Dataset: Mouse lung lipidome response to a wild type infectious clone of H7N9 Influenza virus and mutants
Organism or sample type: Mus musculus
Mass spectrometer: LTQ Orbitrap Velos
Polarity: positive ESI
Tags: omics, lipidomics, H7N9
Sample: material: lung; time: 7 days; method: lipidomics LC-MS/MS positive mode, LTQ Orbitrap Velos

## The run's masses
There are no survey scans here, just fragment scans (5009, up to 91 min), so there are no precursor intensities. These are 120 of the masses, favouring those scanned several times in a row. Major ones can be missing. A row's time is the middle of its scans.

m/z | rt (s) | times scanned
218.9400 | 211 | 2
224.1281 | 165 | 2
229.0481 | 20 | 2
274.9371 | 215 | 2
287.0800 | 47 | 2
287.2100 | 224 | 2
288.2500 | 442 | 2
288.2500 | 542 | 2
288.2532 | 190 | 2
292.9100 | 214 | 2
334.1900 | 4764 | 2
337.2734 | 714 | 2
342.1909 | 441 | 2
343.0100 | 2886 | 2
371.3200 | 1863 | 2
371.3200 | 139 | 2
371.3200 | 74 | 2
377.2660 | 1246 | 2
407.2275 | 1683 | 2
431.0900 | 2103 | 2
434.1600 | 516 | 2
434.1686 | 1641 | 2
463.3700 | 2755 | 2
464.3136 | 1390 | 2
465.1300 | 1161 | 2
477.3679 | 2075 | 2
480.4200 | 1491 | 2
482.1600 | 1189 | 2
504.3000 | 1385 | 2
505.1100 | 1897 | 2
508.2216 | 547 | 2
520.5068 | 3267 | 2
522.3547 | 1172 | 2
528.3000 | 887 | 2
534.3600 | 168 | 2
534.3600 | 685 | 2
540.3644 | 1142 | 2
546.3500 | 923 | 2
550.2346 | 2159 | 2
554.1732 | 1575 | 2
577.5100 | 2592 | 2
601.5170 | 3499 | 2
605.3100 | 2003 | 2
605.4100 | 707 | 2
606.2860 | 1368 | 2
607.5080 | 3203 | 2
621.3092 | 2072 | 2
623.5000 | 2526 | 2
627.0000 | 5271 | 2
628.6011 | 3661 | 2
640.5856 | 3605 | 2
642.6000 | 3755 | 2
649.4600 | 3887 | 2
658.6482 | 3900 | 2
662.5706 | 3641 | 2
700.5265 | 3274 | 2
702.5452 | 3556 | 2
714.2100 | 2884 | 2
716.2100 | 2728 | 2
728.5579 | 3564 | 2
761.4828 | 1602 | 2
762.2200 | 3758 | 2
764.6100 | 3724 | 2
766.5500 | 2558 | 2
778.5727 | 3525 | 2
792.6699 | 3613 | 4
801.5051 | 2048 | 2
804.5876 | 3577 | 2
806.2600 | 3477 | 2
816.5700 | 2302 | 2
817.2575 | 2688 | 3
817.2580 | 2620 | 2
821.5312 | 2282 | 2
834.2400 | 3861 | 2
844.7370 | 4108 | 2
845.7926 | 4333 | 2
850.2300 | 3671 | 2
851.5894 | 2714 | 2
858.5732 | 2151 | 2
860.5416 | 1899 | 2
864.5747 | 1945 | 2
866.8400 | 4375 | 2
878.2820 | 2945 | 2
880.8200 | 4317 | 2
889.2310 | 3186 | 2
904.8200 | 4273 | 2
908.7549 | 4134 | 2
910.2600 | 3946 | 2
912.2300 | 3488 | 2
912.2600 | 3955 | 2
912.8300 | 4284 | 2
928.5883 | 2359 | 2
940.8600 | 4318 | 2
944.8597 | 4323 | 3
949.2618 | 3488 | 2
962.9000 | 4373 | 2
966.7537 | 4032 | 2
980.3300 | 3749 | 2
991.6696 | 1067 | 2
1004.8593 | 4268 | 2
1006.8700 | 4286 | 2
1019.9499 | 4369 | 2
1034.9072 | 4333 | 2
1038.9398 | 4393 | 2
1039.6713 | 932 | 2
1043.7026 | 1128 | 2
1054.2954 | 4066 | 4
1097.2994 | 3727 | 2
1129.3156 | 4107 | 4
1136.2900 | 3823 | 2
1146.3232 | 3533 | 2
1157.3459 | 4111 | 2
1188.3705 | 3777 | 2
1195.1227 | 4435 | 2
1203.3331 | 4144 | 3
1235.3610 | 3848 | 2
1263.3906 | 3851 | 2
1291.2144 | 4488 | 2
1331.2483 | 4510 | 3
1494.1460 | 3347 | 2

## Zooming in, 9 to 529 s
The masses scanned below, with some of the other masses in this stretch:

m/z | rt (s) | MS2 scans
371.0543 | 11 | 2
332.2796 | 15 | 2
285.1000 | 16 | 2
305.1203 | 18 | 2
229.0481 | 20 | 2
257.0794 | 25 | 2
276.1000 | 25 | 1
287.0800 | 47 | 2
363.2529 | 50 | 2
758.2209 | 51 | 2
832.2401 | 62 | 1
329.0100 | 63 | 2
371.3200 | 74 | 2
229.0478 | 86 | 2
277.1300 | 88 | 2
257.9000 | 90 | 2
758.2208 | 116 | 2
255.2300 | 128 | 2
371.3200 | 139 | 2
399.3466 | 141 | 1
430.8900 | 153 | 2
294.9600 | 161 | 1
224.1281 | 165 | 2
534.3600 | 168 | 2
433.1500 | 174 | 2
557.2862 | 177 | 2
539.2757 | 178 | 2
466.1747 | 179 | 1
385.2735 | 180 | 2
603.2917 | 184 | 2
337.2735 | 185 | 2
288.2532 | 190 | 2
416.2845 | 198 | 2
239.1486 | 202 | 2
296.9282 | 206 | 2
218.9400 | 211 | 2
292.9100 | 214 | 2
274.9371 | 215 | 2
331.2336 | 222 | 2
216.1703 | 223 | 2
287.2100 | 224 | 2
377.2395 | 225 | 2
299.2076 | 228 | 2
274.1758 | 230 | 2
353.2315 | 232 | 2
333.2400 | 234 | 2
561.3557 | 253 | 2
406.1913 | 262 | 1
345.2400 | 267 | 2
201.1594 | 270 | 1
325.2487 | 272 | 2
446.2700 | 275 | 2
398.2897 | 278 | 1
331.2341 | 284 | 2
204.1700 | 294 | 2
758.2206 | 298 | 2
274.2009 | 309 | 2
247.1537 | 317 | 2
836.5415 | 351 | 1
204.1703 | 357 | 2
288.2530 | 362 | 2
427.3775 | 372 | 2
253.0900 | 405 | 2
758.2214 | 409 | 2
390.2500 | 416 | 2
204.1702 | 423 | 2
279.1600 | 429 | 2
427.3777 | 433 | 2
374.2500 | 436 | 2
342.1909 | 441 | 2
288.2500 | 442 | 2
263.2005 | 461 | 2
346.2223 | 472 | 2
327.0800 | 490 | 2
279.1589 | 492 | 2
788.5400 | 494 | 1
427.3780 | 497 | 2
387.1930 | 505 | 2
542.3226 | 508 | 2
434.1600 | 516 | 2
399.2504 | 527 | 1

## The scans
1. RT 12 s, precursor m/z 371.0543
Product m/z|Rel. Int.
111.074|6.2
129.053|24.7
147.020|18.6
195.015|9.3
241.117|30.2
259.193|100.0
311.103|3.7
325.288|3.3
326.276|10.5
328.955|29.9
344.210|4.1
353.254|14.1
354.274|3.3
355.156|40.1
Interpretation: Reads as metal adduct ion. A better scan would help confirm this. Estimated probability 0.76.

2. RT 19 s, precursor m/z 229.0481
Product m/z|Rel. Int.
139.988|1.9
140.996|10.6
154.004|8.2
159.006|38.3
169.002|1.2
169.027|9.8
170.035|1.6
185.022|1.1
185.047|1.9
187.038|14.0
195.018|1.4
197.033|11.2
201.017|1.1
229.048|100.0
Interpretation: Reads as nickel adduct ion (NiC8H15N2O2+). Estimated probability 0.63.

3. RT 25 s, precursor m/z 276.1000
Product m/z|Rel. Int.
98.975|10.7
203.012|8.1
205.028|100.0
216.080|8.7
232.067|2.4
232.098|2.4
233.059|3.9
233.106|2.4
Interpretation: Ranked ion formulas (unconfirmed): C10H18N3O4S+ 0.19.

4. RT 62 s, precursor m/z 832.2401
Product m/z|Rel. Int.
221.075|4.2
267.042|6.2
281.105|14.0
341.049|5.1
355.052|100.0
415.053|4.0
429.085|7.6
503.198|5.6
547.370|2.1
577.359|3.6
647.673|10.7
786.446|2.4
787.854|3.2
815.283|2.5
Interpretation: Reads as siloxane background ion. A better scan would help confirm this. Estimated probability 0.93.

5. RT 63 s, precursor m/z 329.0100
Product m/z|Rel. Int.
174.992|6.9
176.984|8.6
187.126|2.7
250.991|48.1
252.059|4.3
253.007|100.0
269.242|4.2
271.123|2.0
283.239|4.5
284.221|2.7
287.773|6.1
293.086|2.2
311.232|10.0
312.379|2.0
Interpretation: Reads as inorganic or metal-containing ion. A better scan would help confirm this. Estimated probability 0.78.

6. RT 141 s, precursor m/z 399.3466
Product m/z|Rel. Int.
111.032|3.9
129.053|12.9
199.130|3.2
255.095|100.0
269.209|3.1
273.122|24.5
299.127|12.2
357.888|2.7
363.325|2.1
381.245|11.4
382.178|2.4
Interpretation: Composition C24H47O4+; not identified further. A better scan would help confirm this. Much of the strong signal is not assigned to this ion.

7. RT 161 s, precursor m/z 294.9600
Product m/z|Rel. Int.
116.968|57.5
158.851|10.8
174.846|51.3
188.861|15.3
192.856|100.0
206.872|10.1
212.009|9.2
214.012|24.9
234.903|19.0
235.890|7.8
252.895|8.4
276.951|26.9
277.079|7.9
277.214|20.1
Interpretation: Reads as inorganic or metal-containing ion. Estimated probability 0.80.

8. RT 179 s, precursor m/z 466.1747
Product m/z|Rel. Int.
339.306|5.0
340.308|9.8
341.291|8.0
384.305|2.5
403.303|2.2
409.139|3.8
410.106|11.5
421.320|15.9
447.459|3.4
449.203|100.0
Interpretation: Best ion formula, uncertain: C19H34NO8P2+. This ion alone may not settle the call. Much of the strong signal is not assigned to this ion.

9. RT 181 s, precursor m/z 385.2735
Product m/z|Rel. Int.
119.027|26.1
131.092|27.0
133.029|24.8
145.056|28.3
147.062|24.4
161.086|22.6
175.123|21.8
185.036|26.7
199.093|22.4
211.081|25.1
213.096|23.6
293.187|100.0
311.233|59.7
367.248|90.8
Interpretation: Composition C25H37O3+; not identified further. A better scan would help confirm this. Much of the strong signal is not assigned to this ion.

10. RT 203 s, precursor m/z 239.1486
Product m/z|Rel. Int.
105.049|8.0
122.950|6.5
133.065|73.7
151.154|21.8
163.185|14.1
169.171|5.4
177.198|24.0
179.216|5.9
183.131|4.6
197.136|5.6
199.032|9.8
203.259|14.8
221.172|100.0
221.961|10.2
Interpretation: Composition C10H23O6+; not identified further. A better scan would help confirm this. Much of the strong signal is not assigned to this ion.

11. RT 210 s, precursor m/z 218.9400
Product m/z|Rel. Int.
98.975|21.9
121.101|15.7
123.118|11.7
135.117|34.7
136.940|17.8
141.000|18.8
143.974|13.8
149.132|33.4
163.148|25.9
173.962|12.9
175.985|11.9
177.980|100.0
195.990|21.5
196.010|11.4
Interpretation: Reads as iron adduct ion (FeC5H7O4S+). Estimated probability 0.66.

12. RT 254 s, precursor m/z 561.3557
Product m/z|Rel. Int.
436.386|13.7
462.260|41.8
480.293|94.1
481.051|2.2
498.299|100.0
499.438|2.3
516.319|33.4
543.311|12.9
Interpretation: Best ion formula, uncertain: C28H53N2O7S+. A better scan would help confirm this.

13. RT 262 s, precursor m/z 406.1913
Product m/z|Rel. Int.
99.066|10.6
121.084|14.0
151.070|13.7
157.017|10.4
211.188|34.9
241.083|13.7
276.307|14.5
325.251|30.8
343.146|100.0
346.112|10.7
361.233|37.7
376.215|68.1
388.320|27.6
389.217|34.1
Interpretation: By mass alone: 99.066 C3H7N4+.

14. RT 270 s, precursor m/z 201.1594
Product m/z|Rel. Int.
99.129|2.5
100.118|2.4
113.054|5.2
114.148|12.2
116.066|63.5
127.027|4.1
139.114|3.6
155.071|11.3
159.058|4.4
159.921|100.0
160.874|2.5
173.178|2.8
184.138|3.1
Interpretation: Best ion formula, uncertain: C10H21N2O2+. Much of the strong signal is not assigned to this ion.

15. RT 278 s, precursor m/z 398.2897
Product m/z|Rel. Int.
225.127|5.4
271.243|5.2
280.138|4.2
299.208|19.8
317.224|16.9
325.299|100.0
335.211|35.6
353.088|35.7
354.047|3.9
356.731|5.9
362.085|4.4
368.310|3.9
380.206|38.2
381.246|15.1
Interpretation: Best ion formula, uncertain: C22H40NO5+.

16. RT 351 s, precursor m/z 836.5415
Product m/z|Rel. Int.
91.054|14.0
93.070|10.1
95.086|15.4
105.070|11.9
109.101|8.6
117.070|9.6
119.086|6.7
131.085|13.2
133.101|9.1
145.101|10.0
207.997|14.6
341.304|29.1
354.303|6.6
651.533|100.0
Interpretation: PS 40:6, C46H78NO10P, [M+H]+; phosphatidylserine by its class-specific fragments.
Fragment ions: 91.054 C7H7+; 93.070 C7H9+; 95.086 C7H11+; 105.070 C8H9+; 109.101 C8H13+; 117.070 C9H9+; 119.086 C9H11+; 131.085 C10H11+; 133.101 C10H13+; 145.101 C11H13+; 341.304 C21H41O3+

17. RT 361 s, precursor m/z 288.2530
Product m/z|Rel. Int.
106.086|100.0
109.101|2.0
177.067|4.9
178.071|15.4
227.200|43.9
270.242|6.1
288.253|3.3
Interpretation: [M+H]+ of C16H33NO3; probably Lauryl diethanolamide, CCCCCCCCCCCC(=O)N(CCO)CCO or a near isomer. Estimated probability 0.82. Likely class: Fatty Acyls.
Fragment ions: 106.086 C4H12NO2+; 227.200 C14H27O2+; 270.242 C16H32NO2+; 288.253 C16H34NO3+ (precursor)
Candidates for C16H33NO3 [M+H]+, with the chance of each: Lauryl diethanolamide, CCCCCCCCCCCC(=O)N(CCO)CCO: 0.43; none of these: 0.57

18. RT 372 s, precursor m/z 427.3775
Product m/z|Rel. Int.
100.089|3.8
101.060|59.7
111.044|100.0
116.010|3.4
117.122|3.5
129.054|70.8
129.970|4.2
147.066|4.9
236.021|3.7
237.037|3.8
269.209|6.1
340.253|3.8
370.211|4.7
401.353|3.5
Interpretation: Likely formula C26H50O4 ([M+H]+, ion C26H51O4+). Estimated probability 0.99. Likely class: Fatty Acyls.
Fragment ions: 101.060 C5H9O2+; 111.044 C6H7O2+; 129.054 C6H9O3+; 147.066 C6H11O4+
Candidates for C26H50O4 [M+H]+, with the chance of each: bis(8-methylnonyl) hexanedioate, CC(C)CCCCCCCOC(=O)CCCCC(=O)OCCCCCCCC(C)C: 0.21; didecyl hexanedioate, CCCCCCCCCCOC(=O)CCCCC(=O)OCCCCCCCCCC: 0.08; bis(5-methyl-2-propan-2-ylhexyl) hexanedioate, CC(C)CCC(COC(=O)CCCCC(=O)OCC(CCC(C)C)C(C)C)C(C)C: 0.03; none of these: 0.68

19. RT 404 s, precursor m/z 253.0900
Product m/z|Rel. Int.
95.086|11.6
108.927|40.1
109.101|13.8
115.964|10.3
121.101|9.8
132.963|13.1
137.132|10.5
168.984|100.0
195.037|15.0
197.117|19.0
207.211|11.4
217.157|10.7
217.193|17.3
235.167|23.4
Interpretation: By mass alone: 121.101 C9H13+, 109.101 C8H13+, 95.086 C7H11+.

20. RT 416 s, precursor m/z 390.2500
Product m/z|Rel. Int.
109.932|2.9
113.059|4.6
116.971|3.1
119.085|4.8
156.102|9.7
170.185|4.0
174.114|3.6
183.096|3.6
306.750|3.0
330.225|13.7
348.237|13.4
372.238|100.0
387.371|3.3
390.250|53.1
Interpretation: Unassigned.

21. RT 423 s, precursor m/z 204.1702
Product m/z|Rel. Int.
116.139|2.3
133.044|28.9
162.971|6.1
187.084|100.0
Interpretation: Composition C9H22N3O2+; not identified further. A better scan would help confirm this. Much of the strong signal is not assigned to this ion.

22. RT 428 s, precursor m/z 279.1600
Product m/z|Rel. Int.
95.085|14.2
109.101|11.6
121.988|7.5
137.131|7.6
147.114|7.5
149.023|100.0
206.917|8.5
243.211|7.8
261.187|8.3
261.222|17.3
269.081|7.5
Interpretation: Likely formula C16H22O4 ([M+H]+, ion C16H23O4+). Estimated probability 0.86. Likely class: Benzene and substituted derivatives. A better scan would help confirm this.
Fragment ions: 95.085 C7H11+; 109.101 C8H13+; 149.023 C8H5O3+

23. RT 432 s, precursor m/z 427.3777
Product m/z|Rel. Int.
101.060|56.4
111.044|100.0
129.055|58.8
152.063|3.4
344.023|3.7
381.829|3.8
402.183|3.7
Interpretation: Likely formula C26H50O4 ([M+H]+, ion C26H51O4+). Estimated probability 0.99. Likely class: Fatty Acyls.
Fragment ions: 101.060 C5H9O2+; 111.044 C6H7O2+; 129.055 C6H9O3+
Candidates for C26H50O4 [M+H]+, with the chance of each: bis(8-methylnonyl) hexanedioate, CC(C)CCCCCCCOC(=O)CCCCC(=O)OCCCCCCCC(C)C: 0.21; didecyl hexanedioate, CCCCCCCCCCOC(=O)CCCCC(=O)OCCCCCCCCCC: 0.08; bis(5-methyl-2-propan-2-ylhexyl) hexanedioate, CC(C)CCC(COC(=O)CCCCC(=O)OCC(CCC(C)C)C(C)C)C(C)C: 0.03; none of these: 0.68

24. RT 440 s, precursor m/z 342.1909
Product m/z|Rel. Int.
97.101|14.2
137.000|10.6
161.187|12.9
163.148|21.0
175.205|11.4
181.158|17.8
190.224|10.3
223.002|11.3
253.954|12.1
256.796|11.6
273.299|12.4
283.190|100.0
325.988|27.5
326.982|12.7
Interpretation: By mass alone: 163.148 C12H19+, 97.101 C7H13+. Ranked ion formulas (unconfirmed): C17H28NO6+ 0.27.

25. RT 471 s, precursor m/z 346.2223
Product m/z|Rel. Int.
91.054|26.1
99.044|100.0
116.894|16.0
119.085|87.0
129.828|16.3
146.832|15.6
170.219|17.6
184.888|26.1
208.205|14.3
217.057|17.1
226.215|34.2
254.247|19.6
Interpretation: Best ion formula, uncertain: C17H32NO6+. The call may need more than this one scan. Estimated probability 0.63.
Fragment ions: 91.054 C7H7+; 99.044 C5H7O2+; 119.085 C9H11+

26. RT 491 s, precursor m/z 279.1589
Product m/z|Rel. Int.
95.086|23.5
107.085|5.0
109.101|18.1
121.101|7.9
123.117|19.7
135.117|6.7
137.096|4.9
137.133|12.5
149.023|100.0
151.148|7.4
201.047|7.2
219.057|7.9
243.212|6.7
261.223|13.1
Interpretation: Likely formula C16H22O4 ([M+H]+, ion C16H23O4+). Estimated probability 0.96.
Fragment ions: 95.086 C7H11+; 107.085 C8H11+; 109.101 C8H13+; 121.101 C9H13+; 123.117 C9H15+; 135.117 C10H15+; 137.096 C9H13O+; 137.133 C10H17+; 149.023 C8H5O3+; 151.148 C11H19+

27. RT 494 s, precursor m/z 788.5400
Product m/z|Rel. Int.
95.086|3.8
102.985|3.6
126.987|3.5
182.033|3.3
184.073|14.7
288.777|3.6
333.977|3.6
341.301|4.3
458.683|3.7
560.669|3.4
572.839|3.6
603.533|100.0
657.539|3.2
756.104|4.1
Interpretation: Level 3: PS 36:2 | C42H78NO10P | [M+H]+.
Fragment ions: 603.533 C39H71O4+

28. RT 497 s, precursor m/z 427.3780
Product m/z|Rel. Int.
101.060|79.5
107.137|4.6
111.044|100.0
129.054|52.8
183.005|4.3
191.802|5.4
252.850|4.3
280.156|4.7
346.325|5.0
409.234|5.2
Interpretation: Likely formula C26H50O4 ([M+H]+, ion C26H51O4+). Estimated probability 0.98. Likely class: Fatty Acyls.
Fragment ions: 101.060 C5H9O2+; 111.044 C6H7O2+; 129.054 C6H9O3+
Candidates for C26H50O4 [M+H]+, with the chance of each: bis(8-methylnonyl) hexanedioate, CC(C)CCCCCCCOC(=O)CCCCC(=O)OCCCCCCCC(C)C: 0.21; didecyl hexanedioate, CCCCCCCCCCOC(=O)CCCCC(=O)OCCCCCCCCCC: 0.08; bis(5-methyl-2-propan-2-ylhexyl) hexanedioate, CC(C)CCC(COC(=O)CCCCC(=O)OCC(CCC(C)C)C(C)C)C(C)C: 0.03; none of these: 0.68

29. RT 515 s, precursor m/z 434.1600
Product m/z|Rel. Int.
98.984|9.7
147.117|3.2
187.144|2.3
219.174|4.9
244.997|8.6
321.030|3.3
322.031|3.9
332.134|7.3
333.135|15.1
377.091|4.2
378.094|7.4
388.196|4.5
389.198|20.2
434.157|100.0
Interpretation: By mass alone: 147.117 C11H15+.

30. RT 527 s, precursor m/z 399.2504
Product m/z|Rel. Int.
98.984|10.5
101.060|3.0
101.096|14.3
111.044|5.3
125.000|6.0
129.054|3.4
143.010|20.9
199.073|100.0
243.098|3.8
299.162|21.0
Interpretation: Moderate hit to Tri(butoxyethyl)phosphate, CCCCOCCOP(=O)(OCCOCCCC)OCCOCCCC; C18H39O7P as [M+H]+. The formula is firmer than the structure.
Fragment ions: 98.984 H4O4P+; 101.096 C6H13O+; 125.000 C2H6O4P+; 143.010 C2H8O5P+; 199.073 C6H16O5P+; 243.098 C8H20O6P+; 299.162 C12H28O6P+

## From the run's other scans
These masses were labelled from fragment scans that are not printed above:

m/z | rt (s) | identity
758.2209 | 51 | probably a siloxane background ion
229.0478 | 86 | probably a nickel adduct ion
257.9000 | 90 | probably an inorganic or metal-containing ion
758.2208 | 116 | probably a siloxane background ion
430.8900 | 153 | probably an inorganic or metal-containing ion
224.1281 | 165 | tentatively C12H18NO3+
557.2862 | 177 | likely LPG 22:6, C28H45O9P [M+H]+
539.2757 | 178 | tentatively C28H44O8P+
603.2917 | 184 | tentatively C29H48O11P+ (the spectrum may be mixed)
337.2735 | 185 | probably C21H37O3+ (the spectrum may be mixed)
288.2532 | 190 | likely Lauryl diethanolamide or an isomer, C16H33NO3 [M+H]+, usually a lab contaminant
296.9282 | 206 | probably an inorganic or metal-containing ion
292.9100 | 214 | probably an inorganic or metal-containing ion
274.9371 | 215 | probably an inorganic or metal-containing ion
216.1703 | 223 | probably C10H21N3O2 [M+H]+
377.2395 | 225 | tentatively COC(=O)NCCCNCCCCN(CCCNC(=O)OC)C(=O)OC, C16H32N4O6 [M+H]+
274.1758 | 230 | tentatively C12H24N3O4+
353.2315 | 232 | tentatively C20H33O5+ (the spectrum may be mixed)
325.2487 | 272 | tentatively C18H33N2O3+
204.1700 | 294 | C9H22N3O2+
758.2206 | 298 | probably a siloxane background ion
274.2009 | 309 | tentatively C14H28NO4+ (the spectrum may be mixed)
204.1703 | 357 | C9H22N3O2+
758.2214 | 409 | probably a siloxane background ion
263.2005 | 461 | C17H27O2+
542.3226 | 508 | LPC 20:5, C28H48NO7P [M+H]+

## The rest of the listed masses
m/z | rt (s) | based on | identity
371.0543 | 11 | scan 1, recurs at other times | probably a metal adduct ion (perhaps background, or a peak's tail)
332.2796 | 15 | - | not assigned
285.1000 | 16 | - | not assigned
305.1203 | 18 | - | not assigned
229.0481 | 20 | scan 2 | probably a nickel adduct ion
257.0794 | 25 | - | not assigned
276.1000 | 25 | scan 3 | not assigned
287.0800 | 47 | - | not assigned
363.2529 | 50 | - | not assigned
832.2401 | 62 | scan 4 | probably a siloxane background ion
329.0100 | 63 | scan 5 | probably an inorganic or metal-containing ion
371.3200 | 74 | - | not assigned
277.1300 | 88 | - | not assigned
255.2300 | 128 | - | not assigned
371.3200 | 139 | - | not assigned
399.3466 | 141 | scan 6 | probably C24H47O4+ (the spectrum may be mixed)
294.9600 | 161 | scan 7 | probably an inorganic or metal-containing ion
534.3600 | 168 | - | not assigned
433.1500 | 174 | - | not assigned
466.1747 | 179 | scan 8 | tentatively C19H34NO8P2+ (the spectrum may be mixed)
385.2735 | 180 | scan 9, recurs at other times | probably C25H37O3+ (the spectrum may be mixed) (perhaps background, or a peak's tail)
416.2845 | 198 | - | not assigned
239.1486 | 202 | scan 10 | probably C10H23O6+ (the spectrum may be mixed)
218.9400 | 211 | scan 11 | probably an iron adduct ion
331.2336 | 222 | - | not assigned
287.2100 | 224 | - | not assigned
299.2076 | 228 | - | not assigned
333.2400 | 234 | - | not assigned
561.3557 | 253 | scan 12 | tentatively C28H53N2O7S+
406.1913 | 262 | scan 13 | not assigned
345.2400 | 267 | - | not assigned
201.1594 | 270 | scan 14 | tentatively C10H21N2O2+ (the spectrum may be mixed)
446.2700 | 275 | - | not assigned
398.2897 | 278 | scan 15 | tentatively C22H40NO5+
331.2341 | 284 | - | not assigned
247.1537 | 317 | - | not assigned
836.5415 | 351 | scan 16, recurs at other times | PS 40:6, C46H78NO10P [M+H]+ (perhaps background, or a peak's tail)
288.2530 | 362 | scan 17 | likely Lauryl diethanolamide or an isomer, C16H33NO3 [M+H]+, usually a lab contaminant
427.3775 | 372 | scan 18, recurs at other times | probably C26H50O4 [M+H]+ (perhaps background, or a peak's tail)
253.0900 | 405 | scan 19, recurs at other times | not assigned (perhaps background, or a peak's tail)
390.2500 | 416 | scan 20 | not assigned
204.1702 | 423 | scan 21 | probably C9H22N3O2+ (the spectrum may be mixed)
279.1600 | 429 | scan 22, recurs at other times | probably C16H22O4 [M+H]+ (perhaps background, or a peak's tail)
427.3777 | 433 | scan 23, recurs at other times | probably C26H50O4 [M+H]+ (perhaps background, or a peak's tail)
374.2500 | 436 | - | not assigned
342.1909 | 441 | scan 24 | not assigned
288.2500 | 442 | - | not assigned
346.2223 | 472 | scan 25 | tentatively C17H32NO6+
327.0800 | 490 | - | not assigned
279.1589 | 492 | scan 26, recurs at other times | probably C16H22O4 [M+H]+ (perhaps background, or a peak's tail)
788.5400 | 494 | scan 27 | PS 36:2, C42H78NO10P [M+H]+
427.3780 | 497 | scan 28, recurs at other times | probably C26H50O4 [M+H]+ (perhaps background, or a peak's tail)
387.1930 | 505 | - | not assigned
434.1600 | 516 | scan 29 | not assigned
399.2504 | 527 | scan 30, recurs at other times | tentatively Tri(butoxyethyl)phosphate or an isomer, C18H39O7P [M+H]+, usually a lab contaminant (perhaps background, or a peak's tail)